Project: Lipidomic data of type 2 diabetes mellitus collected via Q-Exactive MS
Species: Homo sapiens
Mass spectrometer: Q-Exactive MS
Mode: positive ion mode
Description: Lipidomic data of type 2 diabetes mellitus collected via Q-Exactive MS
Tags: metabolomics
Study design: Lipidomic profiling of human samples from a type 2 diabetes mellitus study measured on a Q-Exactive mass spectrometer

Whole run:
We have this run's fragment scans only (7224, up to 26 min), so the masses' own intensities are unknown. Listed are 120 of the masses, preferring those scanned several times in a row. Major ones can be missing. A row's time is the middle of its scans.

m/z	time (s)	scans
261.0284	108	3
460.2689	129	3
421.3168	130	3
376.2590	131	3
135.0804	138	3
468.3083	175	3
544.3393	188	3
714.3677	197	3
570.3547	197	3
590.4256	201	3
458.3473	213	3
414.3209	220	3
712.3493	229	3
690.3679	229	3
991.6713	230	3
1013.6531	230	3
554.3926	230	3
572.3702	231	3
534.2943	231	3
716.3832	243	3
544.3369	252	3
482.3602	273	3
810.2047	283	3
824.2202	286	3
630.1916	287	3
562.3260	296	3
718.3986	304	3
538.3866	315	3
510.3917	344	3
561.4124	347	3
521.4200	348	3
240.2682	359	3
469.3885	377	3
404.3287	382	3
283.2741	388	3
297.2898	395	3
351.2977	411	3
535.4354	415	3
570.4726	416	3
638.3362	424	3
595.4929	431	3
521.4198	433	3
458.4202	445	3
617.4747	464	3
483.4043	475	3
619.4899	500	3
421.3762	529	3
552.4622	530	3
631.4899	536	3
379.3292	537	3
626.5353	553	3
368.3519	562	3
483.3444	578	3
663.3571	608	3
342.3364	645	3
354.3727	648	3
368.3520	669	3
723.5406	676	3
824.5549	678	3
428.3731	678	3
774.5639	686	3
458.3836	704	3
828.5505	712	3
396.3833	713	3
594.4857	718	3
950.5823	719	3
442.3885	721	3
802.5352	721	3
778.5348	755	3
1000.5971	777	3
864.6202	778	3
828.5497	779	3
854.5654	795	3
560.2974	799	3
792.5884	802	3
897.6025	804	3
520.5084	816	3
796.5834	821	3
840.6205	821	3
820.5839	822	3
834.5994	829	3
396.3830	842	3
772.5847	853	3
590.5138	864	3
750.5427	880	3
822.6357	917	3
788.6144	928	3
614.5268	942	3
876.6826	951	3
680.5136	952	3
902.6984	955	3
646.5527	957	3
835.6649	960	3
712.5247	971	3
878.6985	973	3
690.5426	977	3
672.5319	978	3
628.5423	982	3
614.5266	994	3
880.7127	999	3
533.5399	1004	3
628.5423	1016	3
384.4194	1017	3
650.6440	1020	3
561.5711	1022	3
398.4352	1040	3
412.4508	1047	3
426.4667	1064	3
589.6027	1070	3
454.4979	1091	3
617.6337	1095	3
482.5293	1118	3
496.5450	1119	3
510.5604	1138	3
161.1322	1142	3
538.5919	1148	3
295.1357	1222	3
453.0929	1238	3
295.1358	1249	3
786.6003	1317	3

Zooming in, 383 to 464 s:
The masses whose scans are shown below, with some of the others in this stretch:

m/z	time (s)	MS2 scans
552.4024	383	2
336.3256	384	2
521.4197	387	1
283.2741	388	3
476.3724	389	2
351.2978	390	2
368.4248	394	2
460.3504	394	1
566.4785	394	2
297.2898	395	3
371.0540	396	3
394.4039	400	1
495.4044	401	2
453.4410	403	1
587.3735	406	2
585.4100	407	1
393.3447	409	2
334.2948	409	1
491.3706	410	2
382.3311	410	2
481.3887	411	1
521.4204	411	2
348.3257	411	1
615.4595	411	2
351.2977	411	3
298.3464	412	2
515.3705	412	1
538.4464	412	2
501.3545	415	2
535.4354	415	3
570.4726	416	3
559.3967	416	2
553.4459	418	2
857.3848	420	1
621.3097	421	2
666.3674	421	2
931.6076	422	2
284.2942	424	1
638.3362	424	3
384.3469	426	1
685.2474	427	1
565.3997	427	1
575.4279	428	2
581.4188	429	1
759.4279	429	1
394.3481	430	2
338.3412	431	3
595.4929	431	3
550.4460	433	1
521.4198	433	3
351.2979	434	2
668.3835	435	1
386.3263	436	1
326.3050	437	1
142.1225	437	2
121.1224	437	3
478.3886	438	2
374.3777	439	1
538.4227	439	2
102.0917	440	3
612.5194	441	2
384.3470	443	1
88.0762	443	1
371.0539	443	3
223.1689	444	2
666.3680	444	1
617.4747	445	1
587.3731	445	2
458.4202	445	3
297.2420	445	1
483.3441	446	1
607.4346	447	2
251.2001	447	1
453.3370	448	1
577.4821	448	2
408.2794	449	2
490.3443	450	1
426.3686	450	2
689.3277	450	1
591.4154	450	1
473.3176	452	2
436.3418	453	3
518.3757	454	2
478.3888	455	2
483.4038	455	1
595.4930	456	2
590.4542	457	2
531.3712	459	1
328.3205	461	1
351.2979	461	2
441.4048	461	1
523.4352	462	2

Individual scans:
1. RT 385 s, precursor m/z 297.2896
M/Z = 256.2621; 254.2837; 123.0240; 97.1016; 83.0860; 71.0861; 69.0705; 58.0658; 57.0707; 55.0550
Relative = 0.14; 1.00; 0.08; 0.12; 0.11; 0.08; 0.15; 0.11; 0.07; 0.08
Ion formula probably C18H37N2O+.

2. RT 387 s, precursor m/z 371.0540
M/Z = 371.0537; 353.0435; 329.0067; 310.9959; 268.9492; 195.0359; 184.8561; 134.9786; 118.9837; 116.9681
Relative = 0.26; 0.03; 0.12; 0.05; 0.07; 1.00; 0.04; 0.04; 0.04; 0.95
Reads as metal adduct ion.

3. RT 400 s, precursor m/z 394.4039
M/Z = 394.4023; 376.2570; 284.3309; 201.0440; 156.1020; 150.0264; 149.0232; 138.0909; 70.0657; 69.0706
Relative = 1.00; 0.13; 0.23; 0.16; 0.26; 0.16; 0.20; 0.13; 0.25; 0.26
Fragments with one fitting formula: 156.1020 C8H14NO2+, 149.0232 C8H5O3+, 70.0657 C4H8N+.

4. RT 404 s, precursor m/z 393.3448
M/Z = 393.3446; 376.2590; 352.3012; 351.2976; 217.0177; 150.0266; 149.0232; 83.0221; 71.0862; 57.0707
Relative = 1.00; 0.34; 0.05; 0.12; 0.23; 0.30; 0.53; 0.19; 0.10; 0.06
Fragments with one fitting formula: 149.0232 C8H5O3+, 71.0862 C5H11+.

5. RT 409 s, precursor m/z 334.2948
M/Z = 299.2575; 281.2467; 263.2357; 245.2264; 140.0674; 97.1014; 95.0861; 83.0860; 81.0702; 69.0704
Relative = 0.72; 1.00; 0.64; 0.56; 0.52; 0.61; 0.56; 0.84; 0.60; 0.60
Composition C18H40NO4+; not identified further. Class: Fatty Acyls.
Peaks:
- 245.2264: C18H29+
- 97.1014: C7H13+
- 95.0861: C7H11+
- 83.0860: C6H11+
- 81.0702: C6H9+
- 69.0704: C5H9+

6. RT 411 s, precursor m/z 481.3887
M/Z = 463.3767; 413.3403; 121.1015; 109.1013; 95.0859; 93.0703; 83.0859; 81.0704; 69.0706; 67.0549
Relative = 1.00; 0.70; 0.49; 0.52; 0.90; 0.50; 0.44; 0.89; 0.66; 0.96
Fragments with one fitting formula: 121.1015 C9H13+, 109.1013 C8H13+, 95.0859 C7H11+, 93.0703 C7H9+, 83.0859 C6H11+, 81.0704 C6H9+, 69.0706 C5H9+, 67.0549 C5H7+.

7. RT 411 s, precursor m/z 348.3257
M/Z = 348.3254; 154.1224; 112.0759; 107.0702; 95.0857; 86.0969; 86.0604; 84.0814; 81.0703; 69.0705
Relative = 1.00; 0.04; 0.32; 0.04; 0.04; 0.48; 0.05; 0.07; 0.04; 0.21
Composition C23H42NO+; not identified further. Class: Piperidines.
Peaks:
- 348.3254: precursor
- 154.1224: C9H16NO+
- 112.0759: C6H10NO+
- 95.0857: C7H11+
- 86.0969: C5H12N+
- 86.0604: C4H8NO+
- 84.0814: C5H10N+
- 81.0703: C6H9+
- 69.0705: C5H9+

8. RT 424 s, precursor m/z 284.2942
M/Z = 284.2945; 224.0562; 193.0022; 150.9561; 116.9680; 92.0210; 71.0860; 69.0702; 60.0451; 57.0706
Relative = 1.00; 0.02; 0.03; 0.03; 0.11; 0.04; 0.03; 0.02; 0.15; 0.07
C18H38NO+; most likely C18H37NO as [M+H]+. No structure assigned.
Chance of each structure for C18H37NO [M+H]+:
- N-hexadecylacetamide, CCCCCCCCCCCCCCCCNC(C)=O 0.24
- not listed 0.76
Peaks:
- 284.2945: precursor
- 71.0860: C5H11+
- 69.0702: C5H9+
- 60.0451: C2H6NO+
- 57.0706: C4H9+

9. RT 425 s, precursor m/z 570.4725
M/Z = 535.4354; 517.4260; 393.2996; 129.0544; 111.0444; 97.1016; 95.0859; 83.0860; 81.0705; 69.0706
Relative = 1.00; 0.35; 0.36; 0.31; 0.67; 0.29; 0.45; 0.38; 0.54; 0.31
Best formula C33H60O6 as [M+NH4]+; not identified further.
Peaks:
- 535.4354: C33H59O5+ loss of H2O + NH3
- 517.4260: C33H57O4+ loss of 2 H2O + NH3
- 129.0544: C6H9O3+
- 111.0444: C6H7O2+
- 97.1016: C7H13+
- 95.0859: C7H11+
- 83.0860: C6H11+
- 81.0705: C6H9+
- 69.0706: C5H9+

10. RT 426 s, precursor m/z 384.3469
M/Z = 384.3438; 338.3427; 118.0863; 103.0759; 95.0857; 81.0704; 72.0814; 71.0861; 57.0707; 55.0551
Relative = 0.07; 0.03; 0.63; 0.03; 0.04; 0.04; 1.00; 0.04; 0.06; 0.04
C23H46NO3+; most likely C23H45NO3 as [M+H]+. No structure assigned.
Chance of each structure for C23H45NO3 [M+H]+:
- 2-(octadecanoylamino)pentanoic acid, CCCCCCCCCCCCCCCCCC(=O)NC(CCC)C(=O)O 0.07
- N-Stearoyl valine, CCCCCCCCCCCCCCCCCC(=O)NC(C(=O)O)C(C)C 0.04
- not listed 0.89
Peaks:
- 384.3438: precursor
- 118.0863: C5H12NO2+
- 95.0857: C7H11+
- 81.0704: C6H9+
- 72.0814: C4H10N+
- 71.0861: C5H11+
- 57.0707: C4H9+

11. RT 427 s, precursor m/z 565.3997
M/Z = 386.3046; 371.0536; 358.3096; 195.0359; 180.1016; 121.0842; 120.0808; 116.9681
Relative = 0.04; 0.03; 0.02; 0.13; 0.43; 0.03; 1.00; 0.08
C35H53N2O4+; most likely C35H52N2O4 as [M+H]+. No structure assigned.
Chance of each structure for C35H52N2O4 [M+H]+:
- CCCCCCCCCCCCCCCC(=O)NC(Cc1ccccc1)C(=O)NC(Cc1ccccc1)C(=O)OC (in silico) 0.19
- not listed 0.81
Peaks:
- 180.1016: C10H14NO2+
- 120.0808: C8H10N+

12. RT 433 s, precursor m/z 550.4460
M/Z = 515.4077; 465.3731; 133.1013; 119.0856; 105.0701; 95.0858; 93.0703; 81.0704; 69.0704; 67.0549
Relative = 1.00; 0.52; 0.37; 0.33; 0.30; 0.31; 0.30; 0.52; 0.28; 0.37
C33H60NO5+; most likely C33H56O5 as [M+NH4]+. No structure assigned.
Peaks:
- 465.3731: C32H49O2+
- 133.1013: C10H13+
- 119.0856: C9H11+
- 105.0701: C8H9+
- 95.0858: C7H11+
- 93.0703: C7H9+
- 81.0704: C6H9+
- 69.0704: C5H9+
- 67.0549: C5H7+

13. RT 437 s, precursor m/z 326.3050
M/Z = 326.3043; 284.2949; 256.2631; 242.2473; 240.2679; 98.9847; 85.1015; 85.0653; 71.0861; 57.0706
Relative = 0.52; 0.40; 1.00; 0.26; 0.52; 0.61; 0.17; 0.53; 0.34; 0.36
Composition C20H40NO2+; not identified further.
Peaks:
- 326.3043: precursor
- 284.2949: C18H38NO+ loss of C2H2O
- 256.2631: C16H34NO+ loss of C4H6O
- 85.1015: C6H13+
- 85.0653: C5H9O+
- 71.0861: C5H11+
- 57.0706: C4H9+

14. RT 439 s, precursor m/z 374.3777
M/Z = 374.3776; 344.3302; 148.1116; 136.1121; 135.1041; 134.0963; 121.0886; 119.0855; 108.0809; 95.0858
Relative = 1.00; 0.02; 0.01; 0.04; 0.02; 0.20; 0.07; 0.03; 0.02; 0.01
Composition C26H48N+; not identified further.
Peaks:
- 374.3776: precursor
- 148.1116: C10H14N+
- 136.1121: C9H14N+
- 134.0963: C9H12N+
- 121.0886: C8H11N+•
- 119.0855: C9H11+
- 108.0809: C7H10N+
- 95.0858: C7H11+

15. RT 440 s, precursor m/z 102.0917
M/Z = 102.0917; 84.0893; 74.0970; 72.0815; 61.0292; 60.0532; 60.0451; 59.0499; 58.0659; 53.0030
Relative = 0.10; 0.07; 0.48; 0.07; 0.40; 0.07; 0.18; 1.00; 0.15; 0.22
Ion formula probably C5H12NO+.
Peaks:
- 102.0917: precursor
- 74.0970: C4H12N+ loss of CO
- 72.0815: C4H10N+ loss of CH2O
- 60.0451: C2H6NO+ loss of C3H6
- 59.0499: C3H7O+ loss of C2H5N
- 58.0659: C3H8N+ loss of C2H4O

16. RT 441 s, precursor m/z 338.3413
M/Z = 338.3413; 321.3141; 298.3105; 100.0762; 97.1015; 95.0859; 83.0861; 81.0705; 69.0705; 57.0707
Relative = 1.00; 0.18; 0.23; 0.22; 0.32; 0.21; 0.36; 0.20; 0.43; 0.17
Tentatively the lipid FA 22:1 amide (C22H43NO, [M+H]+).
Peaks:
- 338.3413: precursor
- 298.3105: C19H40NO+ loss of C3H4
- 100.0762: C5H10NO+
- 97.1015: C7H13+
- 95.0859: C7H11+
- 83.0861: C6H11+
- 81.0705: C6H9+
- 69.0705: C5H9+
- 57.0707: C4H9+

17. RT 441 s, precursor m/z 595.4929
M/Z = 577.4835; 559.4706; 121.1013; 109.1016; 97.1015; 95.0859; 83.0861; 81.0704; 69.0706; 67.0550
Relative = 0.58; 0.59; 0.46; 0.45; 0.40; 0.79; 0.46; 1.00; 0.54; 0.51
Neutral losses: H2O to 577.4835. Fragments with one fitting formula: 121.1013 C9H13+, 109.1016 C8H13+, 97.1015 C7H13+, 95.0859 C7H11+, 83.0861 C6H11+, 81.0704 C6H9+.

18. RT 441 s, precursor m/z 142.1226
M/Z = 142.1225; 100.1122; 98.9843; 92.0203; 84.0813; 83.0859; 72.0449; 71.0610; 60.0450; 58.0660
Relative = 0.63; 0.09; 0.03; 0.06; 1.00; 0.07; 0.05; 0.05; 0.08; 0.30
C8H16NO+; most likely C8H15NO as [M+H]+. No structure assigned.
Peaks:
- 142.1225: precursor
- 100.1122: C6H14N+ loss of C2H2O
- 84.0813: C5H10N+ loss of C3H6O
- 83.0859: C6H11+ loss of C2H5NO
- 72.0449: C3H6NO+ loss of C5H10
- 60.0450: C2H6NO+ loss of C6H10
- 58.0660: C3H8N+ loss of C5H8O

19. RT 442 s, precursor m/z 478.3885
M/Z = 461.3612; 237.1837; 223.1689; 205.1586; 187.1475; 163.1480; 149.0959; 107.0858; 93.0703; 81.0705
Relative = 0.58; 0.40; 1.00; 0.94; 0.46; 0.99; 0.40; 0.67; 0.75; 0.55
Ion formula probably C29H52NO4+.
Peaks:
- 223.1689: C14H23O2+
- 205.1586: C14H21O+
- 163.1480: C12H19+
- 149.0959: C10H13O+
- 107.0858: C8H11+
- 93.0703: C7H9+
- 81.0705: C6H9+

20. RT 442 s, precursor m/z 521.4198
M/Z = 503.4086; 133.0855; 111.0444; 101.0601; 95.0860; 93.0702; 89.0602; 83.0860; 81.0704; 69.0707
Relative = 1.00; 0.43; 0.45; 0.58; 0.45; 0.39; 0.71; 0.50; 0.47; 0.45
Fragments with one fitting formula: 111.0444 C6H7O2+, 101.0601 C5H9O2+, 95.0860 C7H11+, 93.0702 C7H9+, 89.0602 C4H9O2+, 83.0860 C6H11+, 81.0704 C6H9+.

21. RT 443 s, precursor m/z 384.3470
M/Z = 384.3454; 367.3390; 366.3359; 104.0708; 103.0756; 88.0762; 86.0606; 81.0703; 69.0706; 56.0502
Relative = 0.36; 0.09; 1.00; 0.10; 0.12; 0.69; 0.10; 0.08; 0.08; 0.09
C23H46NO3+; most likely C23H45NO3 as [M+H]+. No structure assigned.

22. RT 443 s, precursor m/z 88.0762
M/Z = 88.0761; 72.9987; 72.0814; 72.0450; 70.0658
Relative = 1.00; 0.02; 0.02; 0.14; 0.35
C4H10NO+; most likely C4H9NO as [M+H]+. No structure assigned.
Peaks:
- 88.0761: precursor
- 72.0450: C3H6NO+ loss of CH4
- 70.0658: C4H8N+ loss of H2O

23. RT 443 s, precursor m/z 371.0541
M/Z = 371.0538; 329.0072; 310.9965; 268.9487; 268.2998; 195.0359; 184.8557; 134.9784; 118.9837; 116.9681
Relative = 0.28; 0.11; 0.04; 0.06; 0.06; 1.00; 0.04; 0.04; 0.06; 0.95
Reads as metal adduct ion.

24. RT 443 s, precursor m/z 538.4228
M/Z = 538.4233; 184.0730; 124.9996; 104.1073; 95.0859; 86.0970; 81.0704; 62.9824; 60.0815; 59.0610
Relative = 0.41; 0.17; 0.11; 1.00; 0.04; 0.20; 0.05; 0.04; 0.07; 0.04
C28H61NO6P+; most likely C28H60NO6P as [M+H]+. No structure assigned.
Peaks:
- 538.4233: precursor
- 184.0730: C5H15NO4P+
- 124.9996: C2H6O4P+
- 104.1073: C5H14NO+
- 86.0970: C5H12N+
- 81.0704: C6H9+
- 60.0815: C3H10N+

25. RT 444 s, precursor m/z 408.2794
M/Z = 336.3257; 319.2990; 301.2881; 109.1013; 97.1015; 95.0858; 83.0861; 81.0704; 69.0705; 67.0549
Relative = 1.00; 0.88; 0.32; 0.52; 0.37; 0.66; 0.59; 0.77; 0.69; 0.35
Fragments with one fitting formula: 109.1013 C8H13+, 97.1015 C7H13+, 95.0858 C7H11+, 83.0861 C6H11+, 81.0704 C6H9+, 69.0705 C5H9+, 67.0549 C5H7+.

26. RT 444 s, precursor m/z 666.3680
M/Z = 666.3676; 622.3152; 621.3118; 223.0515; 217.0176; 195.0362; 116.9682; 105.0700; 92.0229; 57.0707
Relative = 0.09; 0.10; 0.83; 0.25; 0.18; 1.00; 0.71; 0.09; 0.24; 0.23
Neutral losses: C2H7N to 621.3118. Fragments with one fitting formula: 105.0700 C8H9+.

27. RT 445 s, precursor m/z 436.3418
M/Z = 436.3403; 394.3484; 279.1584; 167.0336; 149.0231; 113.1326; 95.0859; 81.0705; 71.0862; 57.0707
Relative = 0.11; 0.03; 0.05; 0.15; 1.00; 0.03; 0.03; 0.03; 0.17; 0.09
C26H46NO4+; most likely C26H42O4 as [M+NH4]+. No structure assigned. Class: Benzene and substituted derivatives.
Chance of each structure for C26H42O4 [M+NH4]+:
- Dinonyl phthalate, CCCCCCCCCOC(=O)c1ccccc1C(=O)OCCCCCCCCC 0.11
- Octyl decyl phthalate, CCCCCCCCCCOC(=O)c1ccccc1C(=O)OCCCCCCCC 0.05
- 1-O-heptyl 2-O-undecyl benzene-1,2-dicarboxylate, CCCCCCCCCCCOC(=O)c1ccccc1C(=O)OCCCCCCC 0.04
- bis(2-ethylheptyl) benzene-1,2-dicarboxylate, CCCCCC(CC)COC(=O)c1ccccc1C(=O)OCC(CC)CCCCC 0.03
- not listed 0.77
Peaks:
- 436.3403: precursor
- 167.0336: C8H7O4+
- 149.0231: C8H5O3+
- 71.0862: C5H11+
- 57.0707: C4H9+

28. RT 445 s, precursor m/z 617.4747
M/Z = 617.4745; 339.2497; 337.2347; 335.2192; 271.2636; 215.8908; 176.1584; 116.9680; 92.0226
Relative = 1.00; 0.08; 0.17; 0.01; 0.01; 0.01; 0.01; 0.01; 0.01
Ion formula probably C36H66NaO6+.
Peaks:
- 617.4745: precursor
- 337.2347: C18H34NaO4+
- 335.2192: C18H32NaO4+

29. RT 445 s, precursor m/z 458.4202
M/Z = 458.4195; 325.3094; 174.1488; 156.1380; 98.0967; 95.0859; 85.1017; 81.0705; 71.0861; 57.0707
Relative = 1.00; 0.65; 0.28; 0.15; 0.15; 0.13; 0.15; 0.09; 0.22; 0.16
Composition C27H56NO4+; not identified further.
Peaks:
- 458.4195: precursor
- 174.1488: C9H20NO2+
- 156.1380: C9H18NO+
- 98.0967: C6H12N+
- 95.0859: C7H11+
- 85.1017: C6H13+
- 81.0705: C6H9+
- 71.0861: C5H11+
- 57.0707: C4H9+

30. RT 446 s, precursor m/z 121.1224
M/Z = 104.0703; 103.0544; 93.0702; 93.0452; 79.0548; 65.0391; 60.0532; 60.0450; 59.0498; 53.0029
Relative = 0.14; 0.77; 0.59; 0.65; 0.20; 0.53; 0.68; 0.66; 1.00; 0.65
No annotation.

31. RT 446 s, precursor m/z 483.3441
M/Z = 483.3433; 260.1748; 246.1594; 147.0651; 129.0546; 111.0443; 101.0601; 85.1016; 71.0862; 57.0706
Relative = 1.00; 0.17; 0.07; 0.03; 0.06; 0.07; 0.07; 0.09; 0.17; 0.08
Composition C29H48NaO4+; not identified further. This ion alone may not settle the call.
Peaks:
- 483.3433: precursor
- 147.0651: C6H11O4+
- 129.0546: C6H9O3+
- 111.0443: C6H7O2+
- 101.0601: C5H9O2+
- 85.1016: C6H13+
- 71.0862: C5H11+
- 57.0706: C4H9+

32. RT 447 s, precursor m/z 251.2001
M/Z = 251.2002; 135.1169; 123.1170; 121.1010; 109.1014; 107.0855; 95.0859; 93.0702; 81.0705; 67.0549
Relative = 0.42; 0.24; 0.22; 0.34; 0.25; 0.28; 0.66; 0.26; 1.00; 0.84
Composition C16H27O2+; not identified further.
Peaks:
- 251.2002: precursor
- 135.1169: C10H15+
- 123.1170: C9H15+
- 121.1010: C9H13+
- 109.1014: C8H13+
- 107.0855: C8H11+
- 95.0859: C7H11+
- 93.0702: C7H9+
- 81.0705: C6H9+
- 67.0549: C5H7+

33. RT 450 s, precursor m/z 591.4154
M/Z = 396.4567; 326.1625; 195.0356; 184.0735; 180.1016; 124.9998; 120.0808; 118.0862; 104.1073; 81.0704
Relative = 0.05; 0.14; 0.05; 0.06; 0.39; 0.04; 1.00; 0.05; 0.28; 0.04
C37H55N2O4+; most likely C37H54N2O4 as [M+H]+. No structure assigned.
Chance of each structure for C37H54N2O4 [M+H]+:
- CCCCCCCCC=CCCCCCCCC(=O)NC(Cc1ccccc1)C(=O)NC(Cc1ccccc1)C(=O)OC (in silico) 0.15
- not listed 0.85
Peaks:
- 326.1625: C19H22N2O3+•
- 180.1016: C10H14NO2+
- 120.0808: C8H10N+
- 118.0862: C5H12NO2+
- 104.1073: C5H14NO+
- 81.0704: C6H9+

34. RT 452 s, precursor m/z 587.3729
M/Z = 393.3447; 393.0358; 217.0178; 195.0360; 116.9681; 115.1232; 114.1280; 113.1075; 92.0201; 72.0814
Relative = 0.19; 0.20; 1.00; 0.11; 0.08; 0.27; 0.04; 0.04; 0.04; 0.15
Fragments with one fitting formula: 115.1232 C6H15N2+, 72.0814 C4H10N+.

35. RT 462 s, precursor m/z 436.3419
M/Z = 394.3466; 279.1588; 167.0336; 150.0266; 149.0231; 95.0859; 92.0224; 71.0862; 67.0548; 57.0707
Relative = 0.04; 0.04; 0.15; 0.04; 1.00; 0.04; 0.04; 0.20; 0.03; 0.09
C26H46NO4+; most likely C26H42O4 as [M+NH4]+. No structure assigned.
Chance of each structure for C26H42O4 [M+NH4]+:
- Dinonyl phthalate, CCCCCCCCCOC(=O)c1ccccc1C(=O)OCCCCCCCCC 0.11
- Octyl decyl phthalate, CCCCCCCCCCOC(=O)c1ccccc1C(=O)OCCCCCCCC 0.05
- 1-O-heptyl 2-O-undecyl benzene-1,2-dicarboxylate, CCCCCCCCCCCOC(=O)c1ccccc1C(=O)OCCCCCCC 0.04
- bis(2-ethylheptyl) benzene-1,2-dicarboxylate, CCCCCC(CC)COC(=O)c1ccccc1C(=O)OCC(CC)CCCCC 0.03
- not listed 0.77
Peaks:
- 279.1588: C16H23O4+
- 167.0336: C8H7O4+
- 149.0231: C8H5O3+
- 71.0862: C5H11+
- 57.0707: C4H9+

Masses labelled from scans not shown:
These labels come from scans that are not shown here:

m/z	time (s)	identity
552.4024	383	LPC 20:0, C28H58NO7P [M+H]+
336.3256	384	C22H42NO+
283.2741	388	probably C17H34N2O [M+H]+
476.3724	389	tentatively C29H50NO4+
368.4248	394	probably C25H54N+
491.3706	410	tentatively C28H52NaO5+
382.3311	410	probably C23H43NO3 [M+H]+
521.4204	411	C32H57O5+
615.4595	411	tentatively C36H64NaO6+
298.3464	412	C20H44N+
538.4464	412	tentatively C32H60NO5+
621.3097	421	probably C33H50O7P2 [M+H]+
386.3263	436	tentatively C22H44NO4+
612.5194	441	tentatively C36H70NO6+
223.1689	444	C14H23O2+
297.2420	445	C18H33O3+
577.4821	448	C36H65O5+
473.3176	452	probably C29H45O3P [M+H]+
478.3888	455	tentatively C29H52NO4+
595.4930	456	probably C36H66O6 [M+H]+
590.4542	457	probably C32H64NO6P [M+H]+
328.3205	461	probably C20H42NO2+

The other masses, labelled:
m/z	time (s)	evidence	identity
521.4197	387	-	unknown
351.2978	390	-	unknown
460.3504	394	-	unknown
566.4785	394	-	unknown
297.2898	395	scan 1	tentatively C18H37N2O+
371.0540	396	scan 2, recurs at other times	probably a metal adduct ion (perhaps background, or a peak's tail)
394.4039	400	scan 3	unknown
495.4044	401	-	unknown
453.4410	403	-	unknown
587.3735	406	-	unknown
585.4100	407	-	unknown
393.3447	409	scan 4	unknown
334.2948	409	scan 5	C18H40NO4+
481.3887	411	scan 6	unknown
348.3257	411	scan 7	C23H42NO+
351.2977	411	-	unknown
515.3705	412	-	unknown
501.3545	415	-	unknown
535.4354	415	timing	probably [M+H-H2O]+ of the molecule that gives 570.4726 (C33H60O6)
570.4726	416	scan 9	probably C33H60O6 [M+NH4]+
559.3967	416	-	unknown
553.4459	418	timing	probably [M+H]+ of the molecule that gives 570.4726 (C33H60O6)
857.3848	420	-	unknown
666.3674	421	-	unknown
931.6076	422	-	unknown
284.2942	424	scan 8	probably C18H37NO [M+H]+
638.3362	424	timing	probably [M+NH4]+ of the molecule that gives 621.3097 (C33H50O7P2)
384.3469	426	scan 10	probably C23H45NO3 [M+H]+
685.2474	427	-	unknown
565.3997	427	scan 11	probably C35H52N2O4 [M+H]+
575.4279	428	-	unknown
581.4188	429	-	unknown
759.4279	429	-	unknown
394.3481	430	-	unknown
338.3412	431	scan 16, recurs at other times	tentatively FA 22:1 amide, C22H43NO [M+H]+, usually a lab contaminant (perhaps background, or a peak's tail)
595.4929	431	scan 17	unknown
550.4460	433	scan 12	probably C33H56O5 [M+NH4]+
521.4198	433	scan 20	unknown
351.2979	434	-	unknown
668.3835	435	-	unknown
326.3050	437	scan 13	C20H40NO2+
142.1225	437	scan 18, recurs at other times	probably C8H15NO [M+H]+ (perhaps background, or a peak's tail)
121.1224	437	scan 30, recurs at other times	unknown (perhaps background, or a peak's tail)
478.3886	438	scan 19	tentatively C29H52NO4+
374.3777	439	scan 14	C26H48N+
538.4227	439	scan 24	probably C28H60NO6P [M+H]+
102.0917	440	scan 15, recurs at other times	tentatively C5H12NO+ (perhaps background, or a peak's tail)
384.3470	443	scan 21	probably C23H45NO3 [M+H]+
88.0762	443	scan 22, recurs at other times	probably C4H9NO [M+H]+ (perhaps background, or a peak's tail)
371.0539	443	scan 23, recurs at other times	probably a metal adduct ion (perhaps background, or a peak's tail)
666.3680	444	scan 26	unknown
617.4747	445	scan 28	tentatively C36H66NaO6+
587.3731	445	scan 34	unknown
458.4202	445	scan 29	C27H56NO4+
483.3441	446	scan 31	probably C29H48NaO4+
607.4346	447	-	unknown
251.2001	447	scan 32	C16H27O2+
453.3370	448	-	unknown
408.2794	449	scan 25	unknown
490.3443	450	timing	probably [M+NH4]+ of the molecule that gives 473.3176 (C29H45O3P)
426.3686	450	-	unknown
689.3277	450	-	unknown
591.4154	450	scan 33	probably C37H54N2O4 [M+H]+
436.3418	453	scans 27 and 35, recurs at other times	probably C26H42O4 [M+NH4]+ (perhaps background, or a peak's tail)
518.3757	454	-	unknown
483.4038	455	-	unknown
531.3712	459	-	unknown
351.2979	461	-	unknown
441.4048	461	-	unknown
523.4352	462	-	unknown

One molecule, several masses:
- At 416 s, 3 masses probably come from one molecule, C33H60O6: 570.4726 [M+NH4]+, 553.4459 [M+H]+ and 535.4354 [M+H-H2O]+.
- At 421 s, 2 masses probably come from one molecule, C33H50O7P2: 621.3097 [M+H]+ and 638.3362 [M+NH4]+.
- At 452 s, 2 masses probably come from one molecule, C29H45O3P: 473.3176 [M+H]+ and 490.3443 [M+NH4]+.